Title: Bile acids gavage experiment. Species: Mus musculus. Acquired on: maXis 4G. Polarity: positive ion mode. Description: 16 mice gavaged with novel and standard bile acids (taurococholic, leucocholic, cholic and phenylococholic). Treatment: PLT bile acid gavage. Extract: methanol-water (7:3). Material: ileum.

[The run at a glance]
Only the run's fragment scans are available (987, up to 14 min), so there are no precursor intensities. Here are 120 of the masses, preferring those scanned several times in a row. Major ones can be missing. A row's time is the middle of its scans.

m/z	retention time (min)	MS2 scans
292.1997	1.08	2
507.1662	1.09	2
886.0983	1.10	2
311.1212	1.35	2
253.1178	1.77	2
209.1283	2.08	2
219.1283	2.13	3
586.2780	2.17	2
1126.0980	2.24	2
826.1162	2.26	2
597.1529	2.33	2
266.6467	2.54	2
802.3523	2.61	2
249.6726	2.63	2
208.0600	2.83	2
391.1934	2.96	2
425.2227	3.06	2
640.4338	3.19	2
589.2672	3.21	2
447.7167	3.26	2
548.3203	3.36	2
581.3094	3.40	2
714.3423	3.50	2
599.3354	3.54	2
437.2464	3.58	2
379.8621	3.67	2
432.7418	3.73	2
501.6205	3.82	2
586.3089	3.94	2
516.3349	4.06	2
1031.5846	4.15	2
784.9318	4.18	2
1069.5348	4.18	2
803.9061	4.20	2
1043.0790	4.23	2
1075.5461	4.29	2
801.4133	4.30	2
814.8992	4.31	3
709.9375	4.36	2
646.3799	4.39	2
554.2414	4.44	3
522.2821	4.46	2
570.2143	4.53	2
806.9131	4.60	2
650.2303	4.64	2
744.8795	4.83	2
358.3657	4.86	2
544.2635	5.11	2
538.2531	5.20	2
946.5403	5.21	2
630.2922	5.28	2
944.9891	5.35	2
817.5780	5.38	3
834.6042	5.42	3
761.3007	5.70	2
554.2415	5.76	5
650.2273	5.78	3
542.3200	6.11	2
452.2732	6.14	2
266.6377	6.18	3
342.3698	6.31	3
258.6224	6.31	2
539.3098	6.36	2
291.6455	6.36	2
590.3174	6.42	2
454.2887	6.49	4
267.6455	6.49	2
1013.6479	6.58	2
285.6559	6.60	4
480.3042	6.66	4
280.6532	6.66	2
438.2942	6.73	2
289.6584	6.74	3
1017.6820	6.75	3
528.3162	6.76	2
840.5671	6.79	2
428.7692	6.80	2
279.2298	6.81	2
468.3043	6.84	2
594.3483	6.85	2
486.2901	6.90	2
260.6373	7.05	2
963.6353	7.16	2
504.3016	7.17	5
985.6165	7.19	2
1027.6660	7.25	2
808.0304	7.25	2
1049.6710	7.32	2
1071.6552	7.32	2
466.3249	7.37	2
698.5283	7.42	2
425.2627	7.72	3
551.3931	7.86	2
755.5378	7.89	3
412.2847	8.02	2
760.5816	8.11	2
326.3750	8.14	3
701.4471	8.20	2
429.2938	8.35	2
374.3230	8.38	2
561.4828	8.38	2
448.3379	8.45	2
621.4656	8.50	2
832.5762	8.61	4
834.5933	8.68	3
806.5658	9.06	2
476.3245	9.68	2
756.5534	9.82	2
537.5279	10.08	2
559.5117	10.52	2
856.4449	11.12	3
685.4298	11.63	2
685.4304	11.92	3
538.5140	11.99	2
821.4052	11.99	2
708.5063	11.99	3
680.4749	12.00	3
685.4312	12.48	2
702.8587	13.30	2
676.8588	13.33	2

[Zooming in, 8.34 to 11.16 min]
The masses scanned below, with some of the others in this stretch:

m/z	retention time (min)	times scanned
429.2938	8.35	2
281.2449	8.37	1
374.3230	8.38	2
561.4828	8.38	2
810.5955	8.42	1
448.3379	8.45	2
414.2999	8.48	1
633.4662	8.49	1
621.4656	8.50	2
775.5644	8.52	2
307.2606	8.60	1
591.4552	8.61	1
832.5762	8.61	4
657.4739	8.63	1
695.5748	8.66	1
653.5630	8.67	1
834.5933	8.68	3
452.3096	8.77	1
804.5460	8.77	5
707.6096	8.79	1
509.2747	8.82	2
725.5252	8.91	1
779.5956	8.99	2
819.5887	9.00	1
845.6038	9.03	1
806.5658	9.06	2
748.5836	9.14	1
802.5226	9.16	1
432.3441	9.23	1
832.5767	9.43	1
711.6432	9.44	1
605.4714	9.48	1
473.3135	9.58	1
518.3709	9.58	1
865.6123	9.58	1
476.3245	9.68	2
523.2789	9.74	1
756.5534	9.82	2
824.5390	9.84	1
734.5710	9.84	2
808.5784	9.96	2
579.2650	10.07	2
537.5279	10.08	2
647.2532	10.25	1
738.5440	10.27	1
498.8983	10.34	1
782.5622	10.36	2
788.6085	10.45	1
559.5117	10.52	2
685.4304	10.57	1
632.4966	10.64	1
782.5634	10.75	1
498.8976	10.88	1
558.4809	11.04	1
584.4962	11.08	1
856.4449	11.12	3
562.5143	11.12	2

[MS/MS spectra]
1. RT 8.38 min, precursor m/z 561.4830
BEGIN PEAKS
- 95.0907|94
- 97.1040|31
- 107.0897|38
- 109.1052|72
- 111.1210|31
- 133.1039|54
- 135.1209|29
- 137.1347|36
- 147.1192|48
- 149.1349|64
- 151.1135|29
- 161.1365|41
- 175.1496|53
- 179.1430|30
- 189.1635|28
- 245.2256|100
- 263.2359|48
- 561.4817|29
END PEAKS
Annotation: Ion formula C36H65O4+; adduct and structure open. A better scan would help confirm this. Some main peaks are unassigned, so the spectrum may be mixed.

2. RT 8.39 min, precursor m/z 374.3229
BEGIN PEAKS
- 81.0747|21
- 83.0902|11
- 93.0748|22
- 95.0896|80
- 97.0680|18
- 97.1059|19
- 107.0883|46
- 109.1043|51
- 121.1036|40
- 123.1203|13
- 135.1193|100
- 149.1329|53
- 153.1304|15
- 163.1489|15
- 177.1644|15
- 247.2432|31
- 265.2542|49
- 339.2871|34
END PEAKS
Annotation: Ion formula C21H44NO4+; adduct and structure open. Some main peaks are unassigned, so the spectrum may be mixed.

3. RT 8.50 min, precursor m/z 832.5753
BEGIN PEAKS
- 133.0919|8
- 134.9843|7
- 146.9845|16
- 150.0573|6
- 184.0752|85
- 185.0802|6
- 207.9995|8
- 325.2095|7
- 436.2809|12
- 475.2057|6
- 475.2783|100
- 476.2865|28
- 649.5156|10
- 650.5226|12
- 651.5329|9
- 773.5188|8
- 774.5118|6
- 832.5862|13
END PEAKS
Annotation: Ion formula C48H83NO8P+; adduct and structure open. A better scan would help confirm this.

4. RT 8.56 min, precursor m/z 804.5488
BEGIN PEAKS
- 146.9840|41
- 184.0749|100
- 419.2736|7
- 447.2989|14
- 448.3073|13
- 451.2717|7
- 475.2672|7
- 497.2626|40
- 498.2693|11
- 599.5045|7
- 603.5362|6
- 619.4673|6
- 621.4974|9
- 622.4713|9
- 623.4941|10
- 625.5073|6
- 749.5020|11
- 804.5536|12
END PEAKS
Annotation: C46H79NO8P+; most likely C46H78NO8P as [M+H]+. No structure assigned. (p = 0.85). Class: Glycerophospholipids. A better scan would help confirm this.
Annotated peaks: m/z 804.5536 C46H79NO8P+ precursor; m/z 749.5020 C42H72NO8P+•; m/z 623.4941 C40H65NO4+•; m/z 603.5362 C39H71O4+; m/z 599.5045 C39H67O4+; m/z 448.3073 C26H42NO5+; m/z 419.2736 C25H40O3P+; m/z 184.0749 C5H15NO4P+; m/z 146.9840 C4H4O4P+

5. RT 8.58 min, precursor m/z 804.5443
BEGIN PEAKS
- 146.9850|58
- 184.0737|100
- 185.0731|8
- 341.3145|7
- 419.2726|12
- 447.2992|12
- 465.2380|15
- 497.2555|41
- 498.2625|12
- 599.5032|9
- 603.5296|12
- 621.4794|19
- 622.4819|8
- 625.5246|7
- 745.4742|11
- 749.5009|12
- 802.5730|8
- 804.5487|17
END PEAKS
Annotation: Probably PC 38:7, C46H78NO8P, as [M+H]+. (p = 0.76).
Annotated peaks: m/z 804.5487 C46H79NO8P+ precursor; m/z 749.5009 C42H72NO8P+•; m/z 621.4794 C40H63NO4+•; m/z 498.2625 C25H41NO7P+; m/z 497.2555 C25H40NO7P+•; m/z 447.2992 C26H41NO5+•; m/z 419.2726 C25H40O3P+; m/z 184.0737 C5H15NO4P+; m/z 146.9850 C4H4O4P+

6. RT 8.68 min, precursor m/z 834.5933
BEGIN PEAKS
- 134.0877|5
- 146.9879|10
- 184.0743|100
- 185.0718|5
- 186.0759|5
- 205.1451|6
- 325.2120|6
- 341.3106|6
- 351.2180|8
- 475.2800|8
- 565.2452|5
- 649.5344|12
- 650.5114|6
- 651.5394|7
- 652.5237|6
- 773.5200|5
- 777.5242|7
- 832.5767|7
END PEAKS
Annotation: C48H85NO8P+; most likely C48H84NO8P as [M+H]+. No structure assigned. (p = 0.87). Class: Glycerophospholipids.
Annotated peaks: m/z 651.5394 C43H71O4+; m/z 649.5344 C40H74O4P+; m/z 351.2180 C20H31O5+; m/z 205.1451 C10H21O4+; m/z 184.0743 C5H15NO4P+

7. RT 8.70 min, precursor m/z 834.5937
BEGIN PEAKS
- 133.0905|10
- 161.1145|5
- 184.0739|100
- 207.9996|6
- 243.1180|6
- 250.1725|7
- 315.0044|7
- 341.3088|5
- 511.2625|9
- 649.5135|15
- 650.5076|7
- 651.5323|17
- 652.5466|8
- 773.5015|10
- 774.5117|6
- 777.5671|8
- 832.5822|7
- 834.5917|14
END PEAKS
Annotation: C48H85NO8P+; most likely C48H84NO8P as [M+H]+. No structure assigned. (p = 0.82). Class: Glycerophospholipids.
Annotated peaks: m/z 243.1180 C19H15+; m/z 184.0739 C5H15NO4P+

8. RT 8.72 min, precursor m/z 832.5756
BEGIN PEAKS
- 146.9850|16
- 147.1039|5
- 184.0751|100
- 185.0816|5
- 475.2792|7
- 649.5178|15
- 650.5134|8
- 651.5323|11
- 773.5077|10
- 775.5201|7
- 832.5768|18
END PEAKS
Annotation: A weak lead: PC 40:7, C48H82NO8P, [M+H]+. (p = 0.55).
Annotated peaks: m/z 650.5134 C35H73NO7P+; m/z 649.5178 C36H74O7P+; m/z 185.0816 C9H13O4+; m/z 184.0751 C5H15NO4P+; m/z 146.9850 C4H4O4P+

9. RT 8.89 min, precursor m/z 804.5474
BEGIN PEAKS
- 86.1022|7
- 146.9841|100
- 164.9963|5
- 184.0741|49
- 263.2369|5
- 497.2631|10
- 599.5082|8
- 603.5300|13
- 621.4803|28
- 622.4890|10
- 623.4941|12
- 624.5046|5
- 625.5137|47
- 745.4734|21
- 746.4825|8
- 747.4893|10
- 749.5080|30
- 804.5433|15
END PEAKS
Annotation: C46H79NO8P+; most likely C46H78NO8P as [M+H]+. No structure assigned. A better scan would help confirm this. (p = 0.90).
Annotated peaks: m/z 623.4941 C40H65NO4+•; m/z 184.0741 C5H15NO4P+; m/z 164.9963 C4H6O5P+; m/z 146.9841 C4H4O4P+

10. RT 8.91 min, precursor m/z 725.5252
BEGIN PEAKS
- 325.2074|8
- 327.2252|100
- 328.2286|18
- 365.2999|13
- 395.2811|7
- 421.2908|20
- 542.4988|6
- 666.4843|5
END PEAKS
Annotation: Tentative composition C41H75NO7P+. The selected precursor is its M+1 isotope peak. (p = 0.51)

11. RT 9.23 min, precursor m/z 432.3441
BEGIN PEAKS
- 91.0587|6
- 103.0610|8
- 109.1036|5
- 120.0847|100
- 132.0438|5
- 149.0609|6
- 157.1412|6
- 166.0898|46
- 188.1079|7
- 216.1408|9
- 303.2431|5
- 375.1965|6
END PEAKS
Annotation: Tentative composition C27H46NO3+. A better scan would help confirm this. Some main peaks are unassigned, so the spectrum may be mixed.

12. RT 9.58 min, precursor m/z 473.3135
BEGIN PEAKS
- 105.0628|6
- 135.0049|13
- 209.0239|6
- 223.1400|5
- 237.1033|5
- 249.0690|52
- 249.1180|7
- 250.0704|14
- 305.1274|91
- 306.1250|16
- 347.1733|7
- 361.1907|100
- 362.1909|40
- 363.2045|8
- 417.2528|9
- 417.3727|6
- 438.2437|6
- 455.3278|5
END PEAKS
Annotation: Tentative composition C29H46O3P+. Another ion of the same compound would help confirm this.

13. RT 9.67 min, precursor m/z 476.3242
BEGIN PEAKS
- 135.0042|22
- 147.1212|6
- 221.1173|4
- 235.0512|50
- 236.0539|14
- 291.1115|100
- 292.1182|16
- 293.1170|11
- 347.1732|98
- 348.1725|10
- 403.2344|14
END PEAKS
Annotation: Tentative composition C28H47NO3P+. A better scan would help confirm this. Some main peaks are unassigned, so the spectrum may be mixed.

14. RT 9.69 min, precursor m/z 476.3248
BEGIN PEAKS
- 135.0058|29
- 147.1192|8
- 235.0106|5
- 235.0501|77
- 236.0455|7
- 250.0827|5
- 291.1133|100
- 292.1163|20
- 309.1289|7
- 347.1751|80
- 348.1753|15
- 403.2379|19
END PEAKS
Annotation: Ion formula C28H47NO3P+; adduct and structure open. A better scan would help confirm this.

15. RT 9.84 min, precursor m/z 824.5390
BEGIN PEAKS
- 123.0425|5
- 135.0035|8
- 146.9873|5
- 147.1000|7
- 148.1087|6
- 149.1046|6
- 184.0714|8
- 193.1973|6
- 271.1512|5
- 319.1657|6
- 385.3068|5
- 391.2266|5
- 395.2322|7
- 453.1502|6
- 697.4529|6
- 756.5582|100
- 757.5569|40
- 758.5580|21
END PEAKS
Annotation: Tentative composition C45H79NO10P+. A better scan would help confirm this. (p = 0.77).
Annotated peaks: m/z 391.2266 C19H36O6P+

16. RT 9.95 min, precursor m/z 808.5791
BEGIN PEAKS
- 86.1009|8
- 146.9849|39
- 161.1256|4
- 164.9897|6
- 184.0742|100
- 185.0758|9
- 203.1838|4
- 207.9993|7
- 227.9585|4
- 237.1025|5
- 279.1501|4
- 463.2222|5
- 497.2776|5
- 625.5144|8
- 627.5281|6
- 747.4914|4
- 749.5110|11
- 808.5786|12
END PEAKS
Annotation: C46H83NO8P+; most likely C46H82NO8P as [M+H]+. No structure assigned. (p = 0.91). Class: Glycerophospholipids.
Annotated peaks: m/z 184.0742 C5H15NO4P+; m/z 146.9849 C4H4O4P+

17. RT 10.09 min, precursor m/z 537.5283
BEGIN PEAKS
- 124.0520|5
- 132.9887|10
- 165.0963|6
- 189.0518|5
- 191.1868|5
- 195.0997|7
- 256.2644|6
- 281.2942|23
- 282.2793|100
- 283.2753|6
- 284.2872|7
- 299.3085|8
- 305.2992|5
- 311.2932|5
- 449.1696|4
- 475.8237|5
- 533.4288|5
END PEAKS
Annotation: Tentative composition C34H69N2O2+. A better scan would help confirm this.

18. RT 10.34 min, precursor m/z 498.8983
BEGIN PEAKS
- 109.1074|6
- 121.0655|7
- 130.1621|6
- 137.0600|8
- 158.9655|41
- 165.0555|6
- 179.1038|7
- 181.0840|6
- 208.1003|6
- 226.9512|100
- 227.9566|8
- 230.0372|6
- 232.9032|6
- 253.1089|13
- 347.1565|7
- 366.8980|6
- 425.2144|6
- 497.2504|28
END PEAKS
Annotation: Likely salt cluster ion. A better scan would help confirm this. (p = 0.88)

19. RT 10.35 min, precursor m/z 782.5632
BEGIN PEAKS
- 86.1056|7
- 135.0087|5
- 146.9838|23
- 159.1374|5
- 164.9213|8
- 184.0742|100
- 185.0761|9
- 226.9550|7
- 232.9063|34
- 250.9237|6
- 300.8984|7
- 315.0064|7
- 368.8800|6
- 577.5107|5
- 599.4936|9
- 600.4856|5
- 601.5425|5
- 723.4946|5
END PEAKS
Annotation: Probably PC 36:4, C44H80NO8P, as [M+H]+. (p = 0.76).
Annotated peaks: m/z 184.0742 C5H15NO4P+

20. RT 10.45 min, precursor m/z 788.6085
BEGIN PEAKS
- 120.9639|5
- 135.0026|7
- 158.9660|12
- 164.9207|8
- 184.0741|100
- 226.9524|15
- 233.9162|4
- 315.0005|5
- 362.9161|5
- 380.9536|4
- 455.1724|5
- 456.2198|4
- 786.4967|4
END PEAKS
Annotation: Level 3: PC 36:1 | C44H86NO8P | [M+H]+. Sum composition; the individual chains are not resolved.
Annotated peaks: m/z 184.0741 C5H15NO4P+

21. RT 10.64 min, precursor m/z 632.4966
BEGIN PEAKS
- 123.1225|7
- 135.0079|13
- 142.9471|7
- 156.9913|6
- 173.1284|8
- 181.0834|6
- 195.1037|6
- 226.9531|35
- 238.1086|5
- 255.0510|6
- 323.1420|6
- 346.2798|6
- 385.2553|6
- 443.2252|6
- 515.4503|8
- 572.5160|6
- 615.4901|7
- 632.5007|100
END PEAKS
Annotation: Tentative composition C40H67NNaO3+. Another ion of the same compound would help confirm this.

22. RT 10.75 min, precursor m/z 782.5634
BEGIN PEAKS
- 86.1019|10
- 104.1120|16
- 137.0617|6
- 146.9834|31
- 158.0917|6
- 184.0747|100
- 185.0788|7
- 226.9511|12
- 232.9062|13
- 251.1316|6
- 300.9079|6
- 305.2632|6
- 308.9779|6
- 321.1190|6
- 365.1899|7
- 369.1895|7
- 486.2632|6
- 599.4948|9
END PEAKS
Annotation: C44H81NO8P+; most likely C44H80NO8P as [M+H]+. No structure assigned. (p = 0.91). Class: Glycerophospholipids.
Annotated peaks: m/z 486.2632 C24H41NO7P+; m/z 365.1899 C20H30O4P+; m/z 184.0747 C5H15NO4P+

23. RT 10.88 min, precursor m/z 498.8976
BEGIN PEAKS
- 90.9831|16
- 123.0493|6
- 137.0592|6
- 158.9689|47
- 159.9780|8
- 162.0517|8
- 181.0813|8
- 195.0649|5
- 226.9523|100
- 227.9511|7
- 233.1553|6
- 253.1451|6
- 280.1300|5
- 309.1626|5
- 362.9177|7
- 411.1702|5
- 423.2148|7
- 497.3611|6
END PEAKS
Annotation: Likely salt cluster ion. A better scan would help confirm this. (p = 0.74)

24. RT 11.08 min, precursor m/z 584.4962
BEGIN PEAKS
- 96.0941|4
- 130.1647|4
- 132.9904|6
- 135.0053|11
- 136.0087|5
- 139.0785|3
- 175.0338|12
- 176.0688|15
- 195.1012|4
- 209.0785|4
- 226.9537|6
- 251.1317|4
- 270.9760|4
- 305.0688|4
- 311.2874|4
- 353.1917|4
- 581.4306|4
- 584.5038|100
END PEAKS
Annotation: Ion formula C36H67NNaO3+; adduct and structure open. Another ion of the same compound would help confirm this.

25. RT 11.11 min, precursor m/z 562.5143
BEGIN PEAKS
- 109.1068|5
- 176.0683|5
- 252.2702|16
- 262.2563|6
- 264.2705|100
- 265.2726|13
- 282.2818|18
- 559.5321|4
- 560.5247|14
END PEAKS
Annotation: Level 3: Cer 18:1;O2/18:2 | C36H67NO3 | [M+H]+.
Annotated peaks: m/z 264.2705 C18H34N+; m/z 252.2702 C17H34N+

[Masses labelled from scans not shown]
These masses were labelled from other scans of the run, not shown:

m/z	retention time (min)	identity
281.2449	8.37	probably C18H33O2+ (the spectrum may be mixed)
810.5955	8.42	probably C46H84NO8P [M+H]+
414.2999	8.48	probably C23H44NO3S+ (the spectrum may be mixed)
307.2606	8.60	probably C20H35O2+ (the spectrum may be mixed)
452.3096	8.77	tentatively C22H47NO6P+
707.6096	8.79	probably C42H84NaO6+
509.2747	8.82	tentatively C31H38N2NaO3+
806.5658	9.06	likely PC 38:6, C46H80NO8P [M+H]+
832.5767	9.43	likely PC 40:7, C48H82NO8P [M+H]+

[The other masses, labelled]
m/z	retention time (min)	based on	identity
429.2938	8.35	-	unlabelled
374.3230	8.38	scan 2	probably C21H44NO4+ (the spectrum may be mixed)
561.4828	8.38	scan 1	probably C36H65O4+ (the spectrum may be mixed)
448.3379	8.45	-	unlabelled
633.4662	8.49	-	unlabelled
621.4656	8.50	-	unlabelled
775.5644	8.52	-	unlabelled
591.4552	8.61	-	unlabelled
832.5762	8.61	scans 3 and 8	tentatively PC 40:7, C48H82NO8P [M+H]+
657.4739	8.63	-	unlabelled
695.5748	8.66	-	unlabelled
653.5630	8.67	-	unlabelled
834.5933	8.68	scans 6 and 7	probably C48H84NO8P [M+H]+
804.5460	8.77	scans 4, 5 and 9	likely PC 38:7, C46H78NO8P [M+H]+
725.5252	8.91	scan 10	perhaps an isotope peak of C41H75NO7P+
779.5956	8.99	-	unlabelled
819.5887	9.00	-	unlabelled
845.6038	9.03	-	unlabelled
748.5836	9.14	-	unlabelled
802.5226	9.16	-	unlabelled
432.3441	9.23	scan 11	tentatively C27H46NO3+ (the spectrum may be mixed)
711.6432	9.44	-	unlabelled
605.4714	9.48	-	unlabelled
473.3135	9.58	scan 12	tentatively C29H46O3P+
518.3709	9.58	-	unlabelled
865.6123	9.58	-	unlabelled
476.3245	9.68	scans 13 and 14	tentatively C28H47NO3P+ (the spectrum may be mixed)
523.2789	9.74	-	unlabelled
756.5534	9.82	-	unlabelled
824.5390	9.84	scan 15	tentatively C45H79NO10P+
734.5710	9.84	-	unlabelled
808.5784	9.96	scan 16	probably C46H82NO8P [M+H]+
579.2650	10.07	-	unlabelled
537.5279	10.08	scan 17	tentatively C34H69N2O2+
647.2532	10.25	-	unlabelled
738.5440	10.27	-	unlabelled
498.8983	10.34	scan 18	probably a salt cluster ion
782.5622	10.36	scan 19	likely PC 36:4, C44H80NO8P [M+H]+
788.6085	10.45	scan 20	PC 36:1, C44H86NO8P [M+H]+
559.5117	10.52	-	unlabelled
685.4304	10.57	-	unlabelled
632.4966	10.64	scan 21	tentatively C40H67NNaO3+
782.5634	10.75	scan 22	probably C44H80NO8P [M+H]+
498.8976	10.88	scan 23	probably a salt cluster ion
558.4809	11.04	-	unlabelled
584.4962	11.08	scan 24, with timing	probably [M+Na]+ of the molecule that gives 562.5143 (Cer 18:1;O2/18:2)
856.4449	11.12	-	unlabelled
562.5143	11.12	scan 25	Cer 18:1;O2/18:2, C36H67NO3 [M+H]+

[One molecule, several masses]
- At 11.12 min, 2 masses probably come from one molecule, Cer 18:1;O2/18:2 (C36H67NO3): 562.5143 [M+H]+ and 584.4962 [M+Na]+.